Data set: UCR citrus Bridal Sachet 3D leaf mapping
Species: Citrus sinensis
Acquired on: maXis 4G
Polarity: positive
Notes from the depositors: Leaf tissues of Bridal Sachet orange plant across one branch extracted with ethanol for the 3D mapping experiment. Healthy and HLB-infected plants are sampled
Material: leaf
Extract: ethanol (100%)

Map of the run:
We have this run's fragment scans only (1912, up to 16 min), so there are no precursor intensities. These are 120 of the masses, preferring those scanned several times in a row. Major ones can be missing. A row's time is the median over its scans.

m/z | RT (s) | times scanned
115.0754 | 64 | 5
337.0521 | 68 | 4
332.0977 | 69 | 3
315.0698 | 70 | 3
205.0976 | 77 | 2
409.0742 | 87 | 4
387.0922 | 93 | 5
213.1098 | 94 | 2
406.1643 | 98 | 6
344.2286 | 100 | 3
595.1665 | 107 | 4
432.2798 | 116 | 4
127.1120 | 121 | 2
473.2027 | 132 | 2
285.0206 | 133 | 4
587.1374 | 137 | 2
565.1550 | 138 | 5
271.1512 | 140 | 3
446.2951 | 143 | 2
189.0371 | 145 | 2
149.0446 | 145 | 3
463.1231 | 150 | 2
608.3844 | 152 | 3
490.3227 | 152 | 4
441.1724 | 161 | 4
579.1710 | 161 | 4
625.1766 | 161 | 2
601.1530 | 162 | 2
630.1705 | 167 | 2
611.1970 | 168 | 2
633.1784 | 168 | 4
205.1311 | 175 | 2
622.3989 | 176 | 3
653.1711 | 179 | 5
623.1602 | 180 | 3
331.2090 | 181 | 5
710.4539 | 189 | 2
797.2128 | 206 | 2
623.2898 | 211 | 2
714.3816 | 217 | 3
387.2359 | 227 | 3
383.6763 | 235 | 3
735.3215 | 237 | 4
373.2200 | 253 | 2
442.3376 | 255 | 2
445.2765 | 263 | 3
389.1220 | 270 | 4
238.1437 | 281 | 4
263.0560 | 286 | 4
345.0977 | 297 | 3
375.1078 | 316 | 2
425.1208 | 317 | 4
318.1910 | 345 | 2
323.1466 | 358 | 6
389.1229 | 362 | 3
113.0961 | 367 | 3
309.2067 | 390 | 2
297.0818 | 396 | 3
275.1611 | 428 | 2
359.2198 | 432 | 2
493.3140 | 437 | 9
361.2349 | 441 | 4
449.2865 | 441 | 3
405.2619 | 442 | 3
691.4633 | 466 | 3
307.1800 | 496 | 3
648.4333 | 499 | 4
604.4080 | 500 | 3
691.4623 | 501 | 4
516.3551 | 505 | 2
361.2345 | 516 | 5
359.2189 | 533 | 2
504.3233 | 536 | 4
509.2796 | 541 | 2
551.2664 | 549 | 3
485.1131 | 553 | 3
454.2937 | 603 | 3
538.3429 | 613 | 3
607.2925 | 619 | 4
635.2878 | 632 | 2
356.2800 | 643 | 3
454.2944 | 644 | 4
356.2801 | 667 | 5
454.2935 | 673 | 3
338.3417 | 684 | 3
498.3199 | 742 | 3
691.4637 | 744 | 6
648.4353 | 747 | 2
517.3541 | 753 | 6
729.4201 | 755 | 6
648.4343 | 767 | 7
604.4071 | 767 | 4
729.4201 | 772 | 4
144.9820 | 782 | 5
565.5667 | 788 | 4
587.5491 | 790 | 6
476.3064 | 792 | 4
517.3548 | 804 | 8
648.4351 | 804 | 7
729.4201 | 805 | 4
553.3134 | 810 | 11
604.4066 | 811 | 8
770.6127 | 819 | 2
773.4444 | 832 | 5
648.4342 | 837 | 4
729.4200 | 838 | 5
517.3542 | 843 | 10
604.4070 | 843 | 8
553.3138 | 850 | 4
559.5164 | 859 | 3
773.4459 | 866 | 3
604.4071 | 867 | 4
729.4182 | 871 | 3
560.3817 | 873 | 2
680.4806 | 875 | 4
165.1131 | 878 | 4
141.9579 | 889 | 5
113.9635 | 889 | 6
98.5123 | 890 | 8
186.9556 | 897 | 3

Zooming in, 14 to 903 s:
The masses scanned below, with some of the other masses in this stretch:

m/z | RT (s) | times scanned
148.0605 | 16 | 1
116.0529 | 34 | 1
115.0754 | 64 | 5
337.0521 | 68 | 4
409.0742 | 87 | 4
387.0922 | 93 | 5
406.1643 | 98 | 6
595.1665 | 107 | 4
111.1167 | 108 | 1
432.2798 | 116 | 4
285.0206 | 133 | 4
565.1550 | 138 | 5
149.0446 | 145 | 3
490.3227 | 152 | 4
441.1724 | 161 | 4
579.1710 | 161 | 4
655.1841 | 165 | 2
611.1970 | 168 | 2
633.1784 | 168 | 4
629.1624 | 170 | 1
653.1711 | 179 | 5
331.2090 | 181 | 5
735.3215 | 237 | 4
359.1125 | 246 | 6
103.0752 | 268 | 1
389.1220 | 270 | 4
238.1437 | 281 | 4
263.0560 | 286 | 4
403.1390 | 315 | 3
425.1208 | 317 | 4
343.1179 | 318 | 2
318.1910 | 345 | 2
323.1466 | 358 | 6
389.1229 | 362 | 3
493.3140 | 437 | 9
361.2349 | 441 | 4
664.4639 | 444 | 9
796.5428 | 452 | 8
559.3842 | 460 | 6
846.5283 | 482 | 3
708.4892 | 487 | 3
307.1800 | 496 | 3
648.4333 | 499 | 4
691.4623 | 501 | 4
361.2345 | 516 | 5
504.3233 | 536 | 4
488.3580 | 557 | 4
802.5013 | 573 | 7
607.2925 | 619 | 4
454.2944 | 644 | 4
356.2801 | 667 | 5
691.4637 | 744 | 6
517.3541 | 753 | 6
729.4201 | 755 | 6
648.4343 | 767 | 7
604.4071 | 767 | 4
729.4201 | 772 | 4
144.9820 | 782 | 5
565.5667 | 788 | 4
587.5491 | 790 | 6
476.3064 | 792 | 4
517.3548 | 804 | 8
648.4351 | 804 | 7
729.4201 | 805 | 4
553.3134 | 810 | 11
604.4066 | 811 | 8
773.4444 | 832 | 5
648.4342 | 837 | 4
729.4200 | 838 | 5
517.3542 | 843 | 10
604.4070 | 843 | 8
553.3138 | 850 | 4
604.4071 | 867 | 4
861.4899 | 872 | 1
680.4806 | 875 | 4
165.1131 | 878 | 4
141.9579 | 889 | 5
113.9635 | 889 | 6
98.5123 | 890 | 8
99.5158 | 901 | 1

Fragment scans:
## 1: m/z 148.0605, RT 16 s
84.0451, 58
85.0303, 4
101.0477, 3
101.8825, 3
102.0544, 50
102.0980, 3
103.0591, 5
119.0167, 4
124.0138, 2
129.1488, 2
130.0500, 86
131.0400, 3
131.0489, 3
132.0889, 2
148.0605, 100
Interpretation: [M+H]+ of C5H9NO4: glutamic acid, NC(CCC(=O)O)C(=O)O. Class: Carboxylic acids and derivatives.
Structure candidates for C5H9NO4 [M+H]+, most likely first:
- glutamic acid, NC(CCC(=O)O)C(=O)O 0.91
- none of these 0.09
Assigned peaks:
- 148.0605 C5H10NO4+ (precursor)
- 130.0500 C5H8NO3+ (loss of H2O)
- 102.0544 C4H8NO2+ (loss of CH2O2)
- 84.0451 C4H6NO+ (loss of CH2O2 + H2O)

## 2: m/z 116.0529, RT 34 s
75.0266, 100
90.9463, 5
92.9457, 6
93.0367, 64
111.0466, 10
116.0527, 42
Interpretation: Composition C5H10NS+; not identified further.
Assigned peaks:
- 116.0527 C5H10NS+ (precursor)
- 75.0266 C3H7S+ (loss of C2H3N)

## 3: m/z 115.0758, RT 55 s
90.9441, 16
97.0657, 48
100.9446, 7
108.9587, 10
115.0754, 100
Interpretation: C6H11O2+; most likely C6H10O2 as [M+H]+. No structure assigned.
Structure candidates for C6H10O2 [M+H]+, most likely first:
- Gamma-Caprolactone, CCC1CCC(=O)O1 0.07
- 5-Hexanolide, CC1CCCC(=O)O1 0.04
- Cyclopentanecarboxylic acid, O=C(O)C1CCCC1 0.04
- Hexane-2,5-dione, CC(=O)CCC(C)=O 0.04
- 4-Methyl-2-pentenoic acid, CC(C)C=CC(=O)O 0.04
- none of these 0.77
Assigned peaks:
- 115.0754 C6H11O2+ (precursor)
- 97.0657 C6H9O+ (loss of H2O)

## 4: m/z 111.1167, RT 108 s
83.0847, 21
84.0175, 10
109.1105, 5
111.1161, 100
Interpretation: Composition C8H15+; not identified further.
Assigned peaks:
- 83.0847 C6H11+ (loss of C2H4)

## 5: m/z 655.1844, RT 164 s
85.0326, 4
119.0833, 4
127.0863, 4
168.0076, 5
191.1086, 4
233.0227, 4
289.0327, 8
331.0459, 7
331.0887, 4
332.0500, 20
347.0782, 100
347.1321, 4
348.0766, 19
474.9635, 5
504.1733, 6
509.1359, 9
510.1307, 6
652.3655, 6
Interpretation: Composition C29H35O17+; not identified further. Class: Flavonoids.
Assigned peaks:
- 331.0887 C10H19O12+
- 331.0459 C16H11O8+
- 289.0327 C14H9O7+

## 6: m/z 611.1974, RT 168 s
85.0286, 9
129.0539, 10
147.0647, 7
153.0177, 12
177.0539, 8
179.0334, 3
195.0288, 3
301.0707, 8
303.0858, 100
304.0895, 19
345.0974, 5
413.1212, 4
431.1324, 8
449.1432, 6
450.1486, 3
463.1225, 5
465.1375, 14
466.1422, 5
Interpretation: Formula C28H34O15, ion [M+H]+. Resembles Hesperidin (COc1ccc(C2CC(=O)c3c(O)cc(OC4OC(COC5OC(C)C(O)C(O)C5O)C(O)C(O)C4O)cc3O2)cc1O) but not peak for peak; possibly an isomer. The isomer 7-[(2-O-alpha-L-Rhamnopyranosyl-beta-D-glucopyranosyl)oxy]-4',5-dihydroxy-3'-methoxyflavanone (COc1cc(C2CC(=O)c3c(O)cc(OC4OC(CO)C(O)C(O)C4OC4OC(C)C(O)C(O)C4O)cc3O2)ccc1O) fits about as well. (Phenylpropanoids and polyketides > Flavonoids).
Assigned peaks:
- 465.1375 C22H25O11+
- 449.1432 C22H25O10+
- 431.1324 C22H23O9+
- 413.1212 C22H21O8+
- 345.0974 C18H17O7+
- 303.0858 C16H15O6+
- 195.0288 C9H7O5+
- 179.0334 C9H7O4+
- 177.0539 C10H9O3+
- 153.0177 C7H5O4+
- 147.0647 C6H11O4+
- 129.0539 C6H9O3+
- 85.0286 C4H5O2+

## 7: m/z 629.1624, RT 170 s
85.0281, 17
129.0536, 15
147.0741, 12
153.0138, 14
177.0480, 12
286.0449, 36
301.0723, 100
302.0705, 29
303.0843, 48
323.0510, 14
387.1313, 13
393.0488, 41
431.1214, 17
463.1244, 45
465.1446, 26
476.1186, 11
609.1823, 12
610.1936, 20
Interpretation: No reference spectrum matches. No formula scored well. Low-mass fragments fit 85.0281 C4H5O2+.

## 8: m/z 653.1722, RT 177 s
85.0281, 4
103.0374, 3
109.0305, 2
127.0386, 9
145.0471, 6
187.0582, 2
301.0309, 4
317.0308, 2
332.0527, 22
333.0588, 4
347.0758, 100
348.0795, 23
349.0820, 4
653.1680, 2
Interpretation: Level 3: related to the [M+H]+ ion of Limocitrin 3-O-sophoroside, COc1cc(-c2oc3c(OC)c(O)cc(O)c3c(=O)c2OC2OC(CO)C(O)C(O)C2OC2OC(CO)C(O)C(O)C2O)ccc1O, with -H2O (-18.0106 Da). Ion formula C29H33O17+. Treat the relationship as a lead only.
Assigned peaks:
- 653.1680 C29H33O17+ (precursor)
- 347.0758 C17H15O8+
- 301.0309 C15H9O7+
- 127.0386 C6H7O3+
- 85.0281 C4H5O2+

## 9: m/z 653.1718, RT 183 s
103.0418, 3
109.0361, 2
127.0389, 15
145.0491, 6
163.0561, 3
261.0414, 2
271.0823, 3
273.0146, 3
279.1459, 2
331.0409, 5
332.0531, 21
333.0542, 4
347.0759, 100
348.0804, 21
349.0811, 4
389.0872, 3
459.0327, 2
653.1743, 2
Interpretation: C29H33O17+; most likely C29H32O17 as [M+H]+. No structure assigned.
Structure candidates for C29H32O17 [M+H]+, most likely first:
- COc1cc(-c2oc3c(OC)c(O)cc(O)c3c(=O)c2OC2OC(COC(=O)CC(C)(O)CC(=O)O)C(O)C(O)C2O)ccc1O 0.29
- COc1cc(-c2oc3cc(O)c(OC)c(O)c3c(=O)c2OC2OC(COC(=O)CC(C)(O)CC(=O)O)C(O)C(O)C2O)ccc1O (in silico) 0.07
- none of these 0.64
Assigned peaks:
- 653.1743 C29H33O17+ (precursor)
- 347.0759 C17H15O8+
- 145.0491 C6H9O4+
- 127.0389 C6H7O3+

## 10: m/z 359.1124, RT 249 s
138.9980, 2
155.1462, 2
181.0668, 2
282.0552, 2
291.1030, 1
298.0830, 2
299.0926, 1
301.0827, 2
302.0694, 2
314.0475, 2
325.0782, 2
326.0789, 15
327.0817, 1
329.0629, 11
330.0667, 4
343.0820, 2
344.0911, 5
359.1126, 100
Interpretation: C19H19O7+; most likely C19H18O7 as [M+H]+. No structure assigned. Class: Flavonoids.
Structure candidates for C19H18O7 [M+H]+, most likely first:
- COc1ccc(-c2cc(=O)c3c(OC)cc(O)c(OC)c3o2)c(OC)c1 0.07
- 2-(4-hydroxy-3-methoxyphenyl)-3,6,7-trimethoxychromen-4-one, COc1cc(-c2oc3cc(OC)c(OC)cc3c(=O)c2OC)ccc1O 0.04
- none of these 0.89
Assigned peaks:
- 359.1126 C19H19O7+ (precursor)
- 343.0820 C18H15O7+ (loss of CH4)
- 329.0629 C17H13O7+ (loss of C2H6)
- 299.0926 C17H15O5+ (loss of C2H4O2)

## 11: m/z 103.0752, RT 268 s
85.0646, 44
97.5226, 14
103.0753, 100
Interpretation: C5H11O2+; most likely C5H10O2 as [M+H]+. No structure assigned. This scan alone may not settle the call.
Structure candidates for C5H10O2 [M+H]+, most likely first:
- 2,3-dimethyloxetan-3-ol, CC1OCC1(C)O 0.15
- (4-methyloxetan-2-yl)methanol, CC1CC(CO)O1 0.09
- 2-ethyloxetan-2-ol, CCC1(O)CCO1 0.05
- none of these 0.71
Assigned peaks:
- 103.0753 C5H11O2+ (precursor)
- 85.0646 C5H9O+ (loss of H2O)

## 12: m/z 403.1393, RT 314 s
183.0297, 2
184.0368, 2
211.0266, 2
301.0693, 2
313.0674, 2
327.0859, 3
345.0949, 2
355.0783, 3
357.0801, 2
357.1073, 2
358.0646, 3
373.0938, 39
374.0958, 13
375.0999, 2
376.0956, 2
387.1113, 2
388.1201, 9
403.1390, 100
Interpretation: C21H23O8+; most likely C21H22O8 as [M+H]+. No structure assigned. Class: Flavonoids.
Structure candidates for C21H22O8 [M+H]+, most likely first:
- Nobiletin, COc1ccc(-c2cc(=O)c3c(OC)c(OC)c(OC)c(OC)c3o2)cc1OC 0.25
- COc1ccc(OC)c(-c2cc(=O)c3c(OC)c(OC)c(OC)c(OC)c3o2)c1 0.09
- Hexamethylquercetagetin, COc1ccc(-c2oc3cc(OC)c(OC)c(OC)c3c(=O)c2OC)cc1OC 0.03
- none of these 0.63
Assigned peaks:
- 403.1390 C21H23O8+ (precursor)
- 373.0938 C19H17O8+ (loss of C2H6)
- 355.0783 C19H15O7+
- 345.0949 C18H17O7+ (loss of C3H6O)
- 327.0859 C18H15O6+ (loss of C3H8O2)
- 313.0674 C17H13O6+ (loss of C4H10O2)
- 301.0693 C16H13O6+
- 183.0297 C8H7O5+

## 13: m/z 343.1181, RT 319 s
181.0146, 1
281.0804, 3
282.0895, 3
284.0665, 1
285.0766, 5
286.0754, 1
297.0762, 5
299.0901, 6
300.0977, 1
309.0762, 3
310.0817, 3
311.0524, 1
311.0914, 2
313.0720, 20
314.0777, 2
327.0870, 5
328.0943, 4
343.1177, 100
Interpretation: Neutral formula C19H18O6 ([M+H]+); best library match Scutellarein tetramethyl ether, SMILES COc1ccc(-c2cc(=O)c3c(OC)c(OC)c(OC)cc3o2)cc1. Compound class: Flavonoids.
Assigned peaks:
- 343.1177 C19H19O6+ (precursor)
- 327.0870 C18H15O6+ (loss of CH4)
- 313.0720 C17H13O6+ (loss of C2H6)
- 311.0914 C18H15O5+ (loss of CH4O)
- 309.0762 C18H13O5+
- 299.0901 C17H15O5+ (loss of C2H4O)
- 297.0762 C17H13O5+ (loss of C2H6O)
- 285.0766 C16H13O5+ (loss of C3H6O)
- 281.0804 C17H13O4+ (loss of C2H6O2)

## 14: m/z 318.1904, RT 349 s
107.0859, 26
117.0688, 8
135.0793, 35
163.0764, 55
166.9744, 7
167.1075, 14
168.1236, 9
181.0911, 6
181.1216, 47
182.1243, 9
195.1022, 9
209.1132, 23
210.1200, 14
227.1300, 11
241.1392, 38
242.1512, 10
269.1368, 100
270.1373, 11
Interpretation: C15H28NO6+; most likely C15H24O6 as [M+NH4]+. No structure assigned.
Assigned peaks:
- 269.1368 C14H21O5+
- 181.1216 C11H17O2+
- 167.1075 C10H15O2+
- 135.0793 C9H11O+
- 117.0688 C9H9+
- 107.0859 C8H11+

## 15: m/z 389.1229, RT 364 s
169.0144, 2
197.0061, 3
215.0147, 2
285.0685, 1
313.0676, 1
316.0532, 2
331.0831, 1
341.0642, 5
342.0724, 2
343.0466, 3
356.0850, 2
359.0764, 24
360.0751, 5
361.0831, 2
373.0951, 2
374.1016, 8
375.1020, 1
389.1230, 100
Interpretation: Level 3: C20H20O8 | [M+H]+ | 5-Demethylnobiletin or isomer | COc1ccc(-c2cc(=O)c3c(O)c(OC)c(OC)c(OC)c3o2)cc1OC. Belongs to Flavonoids.
Assigned peaks:
- 389.1230 C20H21O8+ (precursor)
- 359.0764 C18H15O8+ (loss of C2H6)
- 341.0642 C18H13O7+
- 331.0831 C17H15O7+ (loss of C3H6O)
- 313.0676 C17H13O6+ (loss of C3H8O2)
- 197.0061 C8H5O6+

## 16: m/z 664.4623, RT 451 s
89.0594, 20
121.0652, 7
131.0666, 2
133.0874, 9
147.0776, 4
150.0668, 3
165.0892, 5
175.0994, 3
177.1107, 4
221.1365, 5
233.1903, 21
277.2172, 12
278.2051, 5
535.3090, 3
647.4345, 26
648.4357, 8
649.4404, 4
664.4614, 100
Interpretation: Composition C34H66NO11+; not identified further. Class: Benzene and substituted derivatives.
Assigned peaks:
- 664.4614 C34H66NO11+ (precursor)
- 647.4345 C34H63O11+ (loss of NH3)
- 535.3090 C26H47O11+
- 277.2172 C18H29O2+
- 233.1903 C16H25O+
- 221.1365 C10H21O5+
- 177.1107 C8H17O4+
- 165.0892 C10H13O2+
- 121.0652 C8H9O+
- 89.0594 C4H9O2+

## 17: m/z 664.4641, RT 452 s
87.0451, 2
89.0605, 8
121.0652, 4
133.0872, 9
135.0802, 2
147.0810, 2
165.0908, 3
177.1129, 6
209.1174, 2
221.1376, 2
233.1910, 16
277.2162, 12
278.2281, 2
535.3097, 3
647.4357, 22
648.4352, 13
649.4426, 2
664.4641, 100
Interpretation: Composition C34H66NO11+; not identified further. Class: Benzene and substituted derivatives.
Assigned peaks:
- 664.4641 C34H66NO11+ (precursor)
- 648.4352 C33H62NO11+ (loss of CH4)
- 647.4357 C34H63O11+ (loss of NH3)
- 535.3097 C26H47O11+
- 277.2162 C18H29O2+
- 233.1910 C16H25O+
- 221.1376 C10H21O5+
- 209.1174 C12H17O3+
- 177.1129 C8H17O4+
- 165.0908 C10H13O2+
- 147.0810 C10H11O+
- 135.0802 C9H11O+
- 121.0652 C8H9O+
- 89.0605 C4H9O2+
- 87.0451 C4H7O2+

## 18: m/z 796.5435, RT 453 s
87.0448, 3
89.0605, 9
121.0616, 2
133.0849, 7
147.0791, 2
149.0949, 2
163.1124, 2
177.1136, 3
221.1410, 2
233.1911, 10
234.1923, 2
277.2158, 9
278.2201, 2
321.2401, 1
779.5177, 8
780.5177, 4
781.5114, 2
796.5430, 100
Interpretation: Composition C40H78NO14+; not identified further. Class: Benzene and substituted derivatives.
Assigned peaks:
- 796.5430 C40H78NO14+ (precursor)
- 779.5177 C40H75O14+ (loss of NH3)
- 321.2401 C20H33O3+
- 277.2158 C18H29O2+
- 233.1911 C16H25O+
- 163.1124 C11H15O+
- 149.0949 C10H13O+
- 147.0791 C10H11O+
- 133.0849 C6H13O3+
- 89.0605 C4H9O2+
- 87.0448 C4H7O2+

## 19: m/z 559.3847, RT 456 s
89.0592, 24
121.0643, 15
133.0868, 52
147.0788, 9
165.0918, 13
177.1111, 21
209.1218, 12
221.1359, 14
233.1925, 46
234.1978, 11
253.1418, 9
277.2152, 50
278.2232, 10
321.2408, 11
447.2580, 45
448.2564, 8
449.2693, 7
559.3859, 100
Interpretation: C30H55O9+; most likely C30H54O9 as [M+H]+. No structure assigned.
Structure candidates for C30H54O9 [M+H]+, most likely first:
- Anapoe-X-114, CC(C)(C)CC(C)(C)c1ccc(OCCOCCOCCOCCOCCOCCOCCOCCO)cc1 0.46
- none of these 0.54
Assigned peaks:
- 559.3859 C30H55O9+ (precursor)
- 449.2693 C22H41O9+
- 447.2580 C22H39O9+
- 321.2408 C20H33O3+
- 277.2152 C18H29O2+
- 253.1418 C14H21O4+
- 221.1359 C10H21O5+
- 177.1111 C8H17O4+
- 165.0918 C10H13O2+
- 147.0788 C10H11O+
- 133.0868 C6H13O3+
- 121.0643 C8H9O+
- 89.0592 C4H9O2+

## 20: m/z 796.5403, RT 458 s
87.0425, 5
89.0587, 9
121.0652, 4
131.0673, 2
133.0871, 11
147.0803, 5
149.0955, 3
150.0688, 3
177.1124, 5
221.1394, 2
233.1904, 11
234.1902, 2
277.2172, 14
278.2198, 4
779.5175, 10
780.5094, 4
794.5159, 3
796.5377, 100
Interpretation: Composition C40H78NO14+; not identified further.
Assigned peaks:
- 796.5377 C40H78NO14+ (precursor)
- 780.5094 C39H74NO14+ (loss of CH4)
- 779.5175 C40H75O14+ (loss of NH3)
- 277.2172 C18H29O2+
- 233.1904 C16H25O+
- 177.1124 C8H17O4+
- 149.0955 C10H13O+
- 147.0803 C10H11O+
- 121.0652 C8H9O+
- 89.0587 C4H9O2+
- 87.0425 C4H7O2+

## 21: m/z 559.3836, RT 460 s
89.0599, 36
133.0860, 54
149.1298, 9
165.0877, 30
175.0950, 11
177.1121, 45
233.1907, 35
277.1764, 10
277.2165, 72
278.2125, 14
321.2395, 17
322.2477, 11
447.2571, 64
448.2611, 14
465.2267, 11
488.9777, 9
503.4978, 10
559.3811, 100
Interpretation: C30H55O9+; most likely C30H54O9 as [M+H]+. No structure assigned.
Structure candidates for C30H54O9 [M+H]+, most likely first:
- Anapoe-X-114, CC(C)(C)CC(C)(C)c1ccc(OCCOCCOCCOCCOCCOCCOCCOCCO)cc1 0.46
- none of these 0.54
Assigned peaks:
- 559.3811 C30H55O9+ (precursor)
- 447.2571 C22H39O9+
- 321.2395 C20H33O3+
- 277.2165 C18H29O2+
- 277.1764 C17H25O3+
- 233.1907 C16H25O+
- 177.1121 C8H17O4+
- 175.0950 C8H15O4+
- 133.0860 C6H13O3+
- 89.0599 C4H9O2+

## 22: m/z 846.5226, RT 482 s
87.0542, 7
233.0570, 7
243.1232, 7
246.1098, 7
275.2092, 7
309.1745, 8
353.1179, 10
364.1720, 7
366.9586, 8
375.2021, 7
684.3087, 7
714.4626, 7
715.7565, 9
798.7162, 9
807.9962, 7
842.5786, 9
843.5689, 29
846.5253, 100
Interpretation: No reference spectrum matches. No formula scored well. Low-mass fragments fit 87.0542 C3H7N2O+.

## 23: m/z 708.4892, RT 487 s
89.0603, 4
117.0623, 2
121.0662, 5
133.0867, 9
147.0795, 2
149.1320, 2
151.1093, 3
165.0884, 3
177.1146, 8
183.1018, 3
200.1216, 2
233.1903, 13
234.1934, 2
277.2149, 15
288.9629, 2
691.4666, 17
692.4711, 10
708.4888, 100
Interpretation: Composition C36H70NO12+; not identified further.
Assigned peaks:
- 708.4888 C36H70NO12+ (precursor)
- 691.4666 C36H67O12+ (loss of NH3)
- 277.2149 C18H29O2+
- 233.1903 C16H25O+
- 183.1018 C10H15O3+
- 149.1320 C11H17+
- 147.0795 C10H11O+
- 133.0867 C6H13O3+
- 89.0603 C4H9O2+

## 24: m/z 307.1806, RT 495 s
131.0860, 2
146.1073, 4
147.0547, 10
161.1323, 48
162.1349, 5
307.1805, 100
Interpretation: [M+H]+, C20H22N2O, c1ccc2ncnc(OCCc3ccc(C(C)(C)C)cc3)c2c1, Fenazaquin [level 2]. Belongs to Diazanaphthalenes.
Assigned peaks:
- 307.1805 C20H23N2O+ (precursor)
- 161.1323 C12H17+ from *CCc1ccc(C(C)(C)C)cc1
- 147.0547 C8H7N2O+ from *Oc1ncnc2ccccc12
- 131.0860 C10H11+

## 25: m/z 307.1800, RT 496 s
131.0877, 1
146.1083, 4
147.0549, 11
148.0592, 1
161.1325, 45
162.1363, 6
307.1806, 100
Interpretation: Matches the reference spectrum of Fenazaquin. Formula C20H22N2O, ion [M+H]+, structure CC(C)(C)c1ccc(CCOc2ncnc3ccccc23)cc1. Belongs to Organoheterocyclic compounds > Diazanaphthalenes.
Assigned peaks:
- 307.1806 C20H23N2O+ (precursor)
- 161.1325 C12H17+ from *CCc1ccc(C(C)(C)C)cc1
- 147.0549 C8H7N2O+ from *Oc1ncnc2ccccc12

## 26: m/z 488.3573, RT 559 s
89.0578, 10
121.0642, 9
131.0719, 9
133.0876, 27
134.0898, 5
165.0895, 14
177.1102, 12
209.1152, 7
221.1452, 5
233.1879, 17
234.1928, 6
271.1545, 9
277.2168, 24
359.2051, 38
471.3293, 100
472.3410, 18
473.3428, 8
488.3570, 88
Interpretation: Composition C26H50NO7+; not identified further. Class: Benzene and substituted derivatives.
Assigned peaks:
- 488.3570 C26H50NO7+ (precursor)
- 471.3293 C26H47O7+ (loss of NH3)
- 359.2051 C18H31O7+
- 271.1545 C14H23O5+
- 233.1879 C16H25O+
- 209.1152 C12H17O3+
- 165.0895 C10H13O2+
- 121.0642 C8H9O+

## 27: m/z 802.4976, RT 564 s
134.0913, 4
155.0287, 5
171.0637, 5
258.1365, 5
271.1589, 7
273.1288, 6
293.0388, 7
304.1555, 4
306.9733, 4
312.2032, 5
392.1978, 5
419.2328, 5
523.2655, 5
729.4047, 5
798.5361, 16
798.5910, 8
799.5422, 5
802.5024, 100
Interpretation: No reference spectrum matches. No formula scored well.

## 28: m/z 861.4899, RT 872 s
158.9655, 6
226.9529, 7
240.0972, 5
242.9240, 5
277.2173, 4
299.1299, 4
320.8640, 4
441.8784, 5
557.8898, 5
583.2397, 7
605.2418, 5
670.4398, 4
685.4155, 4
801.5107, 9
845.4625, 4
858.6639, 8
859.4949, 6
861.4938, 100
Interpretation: Best ion formula, uncertain: C42H78KO15+. This ion alone may not settle the call.

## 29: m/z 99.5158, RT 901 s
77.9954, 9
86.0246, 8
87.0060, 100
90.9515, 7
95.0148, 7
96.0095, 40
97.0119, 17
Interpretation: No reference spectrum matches. No formula scored well.

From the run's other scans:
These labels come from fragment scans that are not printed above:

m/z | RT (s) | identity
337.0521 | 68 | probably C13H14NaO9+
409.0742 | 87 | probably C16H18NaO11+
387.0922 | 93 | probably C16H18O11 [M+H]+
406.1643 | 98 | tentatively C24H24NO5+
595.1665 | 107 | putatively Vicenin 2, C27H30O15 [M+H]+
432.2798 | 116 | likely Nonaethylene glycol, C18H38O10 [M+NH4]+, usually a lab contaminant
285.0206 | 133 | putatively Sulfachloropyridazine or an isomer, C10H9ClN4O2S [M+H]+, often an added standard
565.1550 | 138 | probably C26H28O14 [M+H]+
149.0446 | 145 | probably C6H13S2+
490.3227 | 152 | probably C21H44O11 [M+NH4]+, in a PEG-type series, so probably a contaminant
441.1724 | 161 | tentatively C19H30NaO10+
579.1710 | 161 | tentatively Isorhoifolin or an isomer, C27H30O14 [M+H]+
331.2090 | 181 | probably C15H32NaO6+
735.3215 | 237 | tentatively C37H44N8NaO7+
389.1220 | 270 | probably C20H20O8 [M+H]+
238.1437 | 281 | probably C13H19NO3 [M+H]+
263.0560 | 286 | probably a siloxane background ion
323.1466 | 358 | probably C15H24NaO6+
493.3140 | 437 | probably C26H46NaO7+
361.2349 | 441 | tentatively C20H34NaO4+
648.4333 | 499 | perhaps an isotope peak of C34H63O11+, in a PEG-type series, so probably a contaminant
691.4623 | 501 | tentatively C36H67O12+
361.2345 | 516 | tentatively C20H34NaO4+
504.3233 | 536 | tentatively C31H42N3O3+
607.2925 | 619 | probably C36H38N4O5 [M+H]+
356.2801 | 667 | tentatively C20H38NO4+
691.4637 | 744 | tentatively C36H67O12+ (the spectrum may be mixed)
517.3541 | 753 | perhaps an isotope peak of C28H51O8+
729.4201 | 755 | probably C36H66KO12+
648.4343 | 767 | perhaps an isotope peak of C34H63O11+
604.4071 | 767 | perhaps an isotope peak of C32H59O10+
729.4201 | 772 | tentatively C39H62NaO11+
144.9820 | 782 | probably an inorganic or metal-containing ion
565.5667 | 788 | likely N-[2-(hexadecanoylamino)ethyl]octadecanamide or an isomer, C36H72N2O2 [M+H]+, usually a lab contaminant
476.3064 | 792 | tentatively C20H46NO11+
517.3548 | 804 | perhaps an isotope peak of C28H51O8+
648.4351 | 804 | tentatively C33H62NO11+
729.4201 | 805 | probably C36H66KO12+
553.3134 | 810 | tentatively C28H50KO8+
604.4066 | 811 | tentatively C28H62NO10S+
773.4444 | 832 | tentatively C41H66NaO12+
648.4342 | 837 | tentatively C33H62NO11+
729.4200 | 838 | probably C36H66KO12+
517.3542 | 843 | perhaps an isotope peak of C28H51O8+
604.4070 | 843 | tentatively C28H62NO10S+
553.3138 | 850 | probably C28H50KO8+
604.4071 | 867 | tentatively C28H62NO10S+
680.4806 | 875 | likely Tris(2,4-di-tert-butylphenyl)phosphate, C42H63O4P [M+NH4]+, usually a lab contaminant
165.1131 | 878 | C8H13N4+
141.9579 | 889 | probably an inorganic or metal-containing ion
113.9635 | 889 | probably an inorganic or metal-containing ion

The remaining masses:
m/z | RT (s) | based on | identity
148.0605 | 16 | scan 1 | glutamic acid, C5H9NO4 [M+H]+
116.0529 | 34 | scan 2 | C5H10NS+
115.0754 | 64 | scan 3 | probably C6H10O2 [M+H]+
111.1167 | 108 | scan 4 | C8H15+
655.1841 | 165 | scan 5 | C29H35O17+
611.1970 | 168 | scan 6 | tentatively Hesperidin or an isomer, C28H34O15 [M+H]+
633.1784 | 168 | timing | probably [M+Na]+ of the molecule that gives 611.1970 (tentatively Hesperidin or an isomer)
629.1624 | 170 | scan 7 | unassigned
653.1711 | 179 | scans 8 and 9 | probably C29H32O17 [M+H]+
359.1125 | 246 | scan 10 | probably C19H18O7 [M+H]+
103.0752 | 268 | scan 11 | probably C5H10O2 [M+H]+
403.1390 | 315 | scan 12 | probably C21H22O8 [M+H]+
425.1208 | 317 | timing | probably [M+Na]+ of the molecule that gives 403.1390 (C21H22O8)
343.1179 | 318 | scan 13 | putatively Scutellarein tetramethyl ether, C19H18O6 [M+H]+
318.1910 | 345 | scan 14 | probably C15H24O6 [M+NH4]+
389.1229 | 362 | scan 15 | tentatively 5-Demethylnobiletin or an isomer, C20H20O8 [M+H]+
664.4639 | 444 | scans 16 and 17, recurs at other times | C34H66NO11+ (perhaps background, or a peak's tail)
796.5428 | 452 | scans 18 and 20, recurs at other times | C40H78NO14+ (perhaps background, or a peak's tail)
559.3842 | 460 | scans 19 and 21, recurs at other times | probably C30H54O9 [M+H]+ (perhaps background, or a peak's tail)
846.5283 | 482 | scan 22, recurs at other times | unassigned (perhaps background, or a peak's tail)
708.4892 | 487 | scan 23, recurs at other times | C36H70NO12+ (perhaps background, or a peak's tail)
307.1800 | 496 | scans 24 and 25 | putatively Fenazaquin, C20H22N2O [M+H]+
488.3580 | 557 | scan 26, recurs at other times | C26H50NO7+ (perhaps background, or a peak's tail)
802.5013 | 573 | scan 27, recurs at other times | unassigned (perhaps background, or a peak's tail)
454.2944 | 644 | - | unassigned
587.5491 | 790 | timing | probably [M+Na]+ of the molecule that gives 565.5667 (likely N-[2-(hexadecanoylamino)ethyl]octadecanamide or an isomer), usually a lab contaminant
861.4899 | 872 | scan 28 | tentatively C42H78KO15+
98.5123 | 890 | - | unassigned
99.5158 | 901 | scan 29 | unassigned

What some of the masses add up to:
- At 168 s, 2 masses probably come from one molecule, tentatively Hesperidin or an isomer (C28H34O15): 611.1970 [M+H]+ and 633.1784 [M+Na]+.
- At 315 s, 2 masses probably come from one molecule, C21H22O8: 403.1390 [M+H]+ and 425.1208 [M+Na]+.
- At 788 s, 2 masses probably come from one molecule, likely N-[2-(hexadecanoylamino)ethyl]octadecanamide or an isomer (C36H72N2O2), usually a lab contaminant: 565.5667 [M+H]+ and 587.5491 [M+Na]+.